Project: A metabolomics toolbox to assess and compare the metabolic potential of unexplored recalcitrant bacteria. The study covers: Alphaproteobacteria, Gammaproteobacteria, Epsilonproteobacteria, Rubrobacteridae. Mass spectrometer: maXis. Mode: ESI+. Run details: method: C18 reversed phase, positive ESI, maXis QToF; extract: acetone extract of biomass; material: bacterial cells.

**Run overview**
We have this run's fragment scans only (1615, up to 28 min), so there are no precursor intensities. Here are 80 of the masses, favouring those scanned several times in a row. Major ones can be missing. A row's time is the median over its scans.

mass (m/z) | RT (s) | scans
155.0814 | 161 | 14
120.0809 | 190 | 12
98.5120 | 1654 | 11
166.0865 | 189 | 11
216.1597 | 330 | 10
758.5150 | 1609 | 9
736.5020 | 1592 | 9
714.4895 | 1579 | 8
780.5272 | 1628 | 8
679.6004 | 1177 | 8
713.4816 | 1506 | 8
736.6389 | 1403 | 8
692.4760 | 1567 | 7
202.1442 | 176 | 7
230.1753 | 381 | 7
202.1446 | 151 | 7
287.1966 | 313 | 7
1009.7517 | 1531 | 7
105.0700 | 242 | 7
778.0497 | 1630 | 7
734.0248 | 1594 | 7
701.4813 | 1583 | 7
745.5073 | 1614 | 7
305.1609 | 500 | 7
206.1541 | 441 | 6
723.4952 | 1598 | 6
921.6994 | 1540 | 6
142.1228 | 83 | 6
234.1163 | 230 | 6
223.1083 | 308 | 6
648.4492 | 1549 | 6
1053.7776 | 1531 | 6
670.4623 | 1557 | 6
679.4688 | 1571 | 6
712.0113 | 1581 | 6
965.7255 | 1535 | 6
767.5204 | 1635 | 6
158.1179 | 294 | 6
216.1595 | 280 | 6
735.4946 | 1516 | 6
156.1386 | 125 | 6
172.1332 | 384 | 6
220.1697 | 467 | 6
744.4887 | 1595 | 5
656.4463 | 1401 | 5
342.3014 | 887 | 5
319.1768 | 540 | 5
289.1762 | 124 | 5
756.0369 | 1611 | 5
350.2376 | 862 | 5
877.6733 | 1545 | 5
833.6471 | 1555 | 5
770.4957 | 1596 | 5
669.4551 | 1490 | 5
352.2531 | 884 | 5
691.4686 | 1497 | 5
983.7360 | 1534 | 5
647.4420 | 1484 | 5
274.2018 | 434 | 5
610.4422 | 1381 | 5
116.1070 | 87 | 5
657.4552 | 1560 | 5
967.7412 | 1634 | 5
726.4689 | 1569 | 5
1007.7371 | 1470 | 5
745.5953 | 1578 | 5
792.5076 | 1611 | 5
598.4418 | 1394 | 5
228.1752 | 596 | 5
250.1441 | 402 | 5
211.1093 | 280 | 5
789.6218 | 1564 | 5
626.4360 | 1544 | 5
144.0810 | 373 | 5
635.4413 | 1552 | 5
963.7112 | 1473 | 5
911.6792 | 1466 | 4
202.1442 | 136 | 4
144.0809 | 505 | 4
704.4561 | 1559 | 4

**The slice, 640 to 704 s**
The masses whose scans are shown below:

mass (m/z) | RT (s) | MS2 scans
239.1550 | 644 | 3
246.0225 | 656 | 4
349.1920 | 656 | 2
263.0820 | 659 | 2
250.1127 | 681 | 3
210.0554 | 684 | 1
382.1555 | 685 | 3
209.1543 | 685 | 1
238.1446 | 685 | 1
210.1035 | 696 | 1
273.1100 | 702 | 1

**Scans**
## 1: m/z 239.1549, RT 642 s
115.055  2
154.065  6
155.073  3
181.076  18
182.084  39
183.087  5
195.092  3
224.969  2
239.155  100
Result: The ion is C16H19N2+. (p = 1.00).
Peaks: 239.155 precursor; 195.092 C13H11N2+ (loss of C3H8); 181.076 C12H9N2+ (loss of C4H10); 154.065 C11H8N+ (loss of C5H11N); 115.055 C9H7+

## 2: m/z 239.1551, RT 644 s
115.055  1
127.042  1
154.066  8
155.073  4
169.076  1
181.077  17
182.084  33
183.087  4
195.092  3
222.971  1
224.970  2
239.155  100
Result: The ion is C16H19N2+. (p = 1.00).
Peaks: 239.155 precursor; 195.092 C13H11N2+ (loss of C3H8); 181.077 C12H9N2+ (loss of C4H10); 154.066 C11H8N+ (loss of C5H11N)

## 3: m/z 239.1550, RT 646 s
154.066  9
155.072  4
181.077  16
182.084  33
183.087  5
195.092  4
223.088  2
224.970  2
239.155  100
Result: The ion is C16H19N2+. (p = 1.00).
Peaks: 239.155 precursor; 195.092 C13H11N2+ (loss of C3H8); 181.077 C12H9N2+ (loss of C4H10); 154.066 C11H8N+ (loss of C5H11N)

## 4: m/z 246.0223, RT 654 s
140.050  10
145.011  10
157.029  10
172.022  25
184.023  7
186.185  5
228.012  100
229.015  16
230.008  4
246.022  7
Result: Ion C12H8NO3S+, likely [M+H]+ of C12H7NO3S; structure open. (p = 0.99).
Peaks: 246.022 precursor; 184.023 C11H6NS+ (loss of CH2O3); 172.022 C10H6NS+ (loss of C2H2O3); 145.011 C9H5S+; 140.050 C10H6N+

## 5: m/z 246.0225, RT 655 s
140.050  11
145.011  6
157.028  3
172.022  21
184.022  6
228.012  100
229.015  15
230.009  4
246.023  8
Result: Ion C12H8NO3S+, likely [M+H]+ of C12H7NO3S; structure open. (p = 0.99).
Peaks: 246.023 precursor; 184.022 C11H6NS+ (loss of CH2O3); 172.022 C10H6NS+ (loss of C2H2O3); 145.011 C9H5S+; 140.050 C10H6N+

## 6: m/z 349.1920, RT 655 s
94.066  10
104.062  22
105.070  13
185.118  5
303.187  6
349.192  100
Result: The ion is C22H25N2O2+. (p = 0.98).
Peaks: 349.192 precursor; 303.187 C21H23N2+ (loss of CH2O2); 105.070 C8H9+; 94.066 C6H8N+

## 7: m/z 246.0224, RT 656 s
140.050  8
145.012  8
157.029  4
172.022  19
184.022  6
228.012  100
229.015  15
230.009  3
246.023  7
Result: Ion C12H8NO3S+, likely [M+H]+ of C12H7NO3S; structure open. (p = 0.99).
Peaks: 246.023 precursor; 184.022 C11H6NS+ (loss of CH2O3); 172.022 C10H6NS+ (loss of C2H2O3); 145.012 C9H5S+; 140.050 C10H6N+

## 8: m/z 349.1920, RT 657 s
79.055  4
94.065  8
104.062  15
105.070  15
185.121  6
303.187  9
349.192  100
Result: The ion is C22H25N2O2+. (p = 0.98).
Peaks: 349.192 precursor; 303.187 C21H23N2+ (loss of CH2O2); 105.070 C8H9+; 94.065 C6H8N+; 79.055 C6H7+

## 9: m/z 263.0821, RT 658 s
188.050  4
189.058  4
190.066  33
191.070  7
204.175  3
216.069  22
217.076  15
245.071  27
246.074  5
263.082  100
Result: Ion C16H11N2O2+, likely [M+H]+ of C16H10N2O2; structure open. (p = 0.95).
Peaks: 263.082 precursor; 245.071 C16H9N2O+ (loss of H2O); 217.076 C15H9N2+ (loss of CH2O2); 190.066 C14H8N+ (loss of C2H3NO2)
Chance of each structure for C16H10N2O2 [M+H]+: 5,8-dihydroquinolino[3,4-c]quinoline-6,7-dione, O=c1[nH]c2ccccc2c2c1c(=O)[nH]c1ccccc12: 7%; 6H-indolo[2,3-b]quinoline-4-carboxylic acid, O=C(O)c1cccc2cc3c(nc12)[nH]c1ccccc13: 7%; 5H-indolo[3,2-b]quinoline-11-carboxylic acid, O=C(O)c1c2nc3ccccc3c-2[nH]c2ccccc12: 6%; something else: 80%

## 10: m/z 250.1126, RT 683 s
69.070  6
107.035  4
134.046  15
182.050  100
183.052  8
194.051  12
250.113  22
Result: Ion C11H16N5S+, likely [M+H]+ of C11H15N5S; structure open. (p = 0.97). Class: Imidazopyrimidines.
Peaks: 250.113 precursor; 194.051 C7H8N5S+ (loss of C4H8); 182.050 C6H8N5S+ (loss of C5H8); 134.046 C5H4N5+; 107.035 C4H3N4+; 69.070 C5H9+
Chance of each structure for C11H15N5S [M+H]+: N-(3-methylbut-2-enyl)-2-methylsulfanyl-7H-purin-6-amine, CSc1nc(NCC=C(C)C)c2[nH]cnc2n1: 34%; something else: 66%

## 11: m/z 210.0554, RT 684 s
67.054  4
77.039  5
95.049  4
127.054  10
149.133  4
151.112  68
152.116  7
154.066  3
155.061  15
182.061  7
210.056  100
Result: Losses from the precursor: CO to 182.061. Low-mass fragments fit 127.054 C10H7+, 77.039 C6H5+. Formula: undetermined. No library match.

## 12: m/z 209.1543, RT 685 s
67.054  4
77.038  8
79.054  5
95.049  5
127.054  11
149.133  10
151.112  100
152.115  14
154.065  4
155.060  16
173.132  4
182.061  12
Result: Ion C13H21O2+, likely [M+H]+ of C13H20O2; structure open. (p = 0.72).
Peaks: 173.132 C13H17+ (loss of 2 H2O); 151.112 C10H15O+ (loss of C3H6O); 149.133 C11H17+ (loss of C2H4O2); 95.049 C6H7O+; 79.054 C6H7+; 77.038 C6H5+; 67.054 C5H7+

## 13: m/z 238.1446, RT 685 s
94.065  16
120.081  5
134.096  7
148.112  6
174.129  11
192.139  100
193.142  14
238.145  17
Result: Ion C13H20NO3+, likely [M+H]+ of C13H19NO3; structure open. (p = 0.95).
Peaks: 238.145 precursor; 192.139 C12H18NO+ (loss of CH2O2); 174.129 C12H16N+ (loss of CH2O2 + H2O); 148.112 C10H14N+ (loss of C3H6O3); 134.096 C9H12N+; 120.081 C8H10N+; 94.065 C6H8N+

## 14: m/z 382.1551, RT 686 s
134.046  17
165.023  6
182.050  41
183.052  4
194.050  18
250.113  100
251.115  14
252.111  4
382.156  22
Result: [M+H]+ of C16H23N5O4S, probably CSc1nc(NCC=C(C)C)c2ncn(C3OC(CO)C(O)C3O)c2n1. (p = 0.74).
Peaks: 382.156 precursor; 250.113 C11H16N5S+; 194.050 C7H8N5S+; 182.050 C6H8N5S+; 165.023 C6H5N4S+; 134.046 C5H4N5+
Chance of each structure for C16H23N5O4S [M+H]+: CSc1nc(NCC=C(C)C)c2ncn(C3OC(CO)C(O)C3O)c2n1: 74%; something else: 26%

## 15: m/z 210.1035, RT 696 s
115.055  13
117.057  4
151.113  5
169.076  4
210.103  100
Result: Best ion formula, uncertain: C13H12N3+. (p = 0.81).
Peaks: 210.103 precursor; 169.076 C11H9N2+ (loss of C2H3N); 115.055 C9H7+ (loss of C4H5N3)

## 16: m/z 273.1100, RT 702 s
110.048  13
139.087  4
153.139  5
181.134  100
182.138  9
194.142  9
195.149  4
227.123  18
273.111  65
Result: Low-mass fragments fit 153.139 C9H17N2+. Tentative formulas, best first: C12H21N2OS2+ 0.25. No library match.

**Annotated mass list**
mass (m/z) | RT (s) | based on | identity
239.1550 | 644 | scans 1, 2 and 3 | C16H19N2+
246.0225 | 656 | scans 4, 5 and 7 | probably C12H7NO3S [M+H]+
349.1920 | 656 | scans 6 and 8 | C22H25N2O2+
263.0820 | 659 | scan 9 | probably C16H10N2O2 [M+H]+
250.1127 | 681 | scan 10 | probably C11H15N5S [M+H]+
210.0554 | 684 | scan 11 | no label
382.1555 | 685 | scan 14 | likely CSc1nc(NCC=C(C)C)c2ncn(C3OC(CO)C(O)C3O)c2n1, C16H23N5O4S [M+H]+
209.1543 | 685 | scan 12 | probably C13H20O2 [M+H]+
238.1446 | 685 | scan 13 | probably C13H19NO3 [M+H]+
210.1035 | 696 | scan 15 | tentatively C13H12N3+
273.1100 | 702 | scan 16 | no label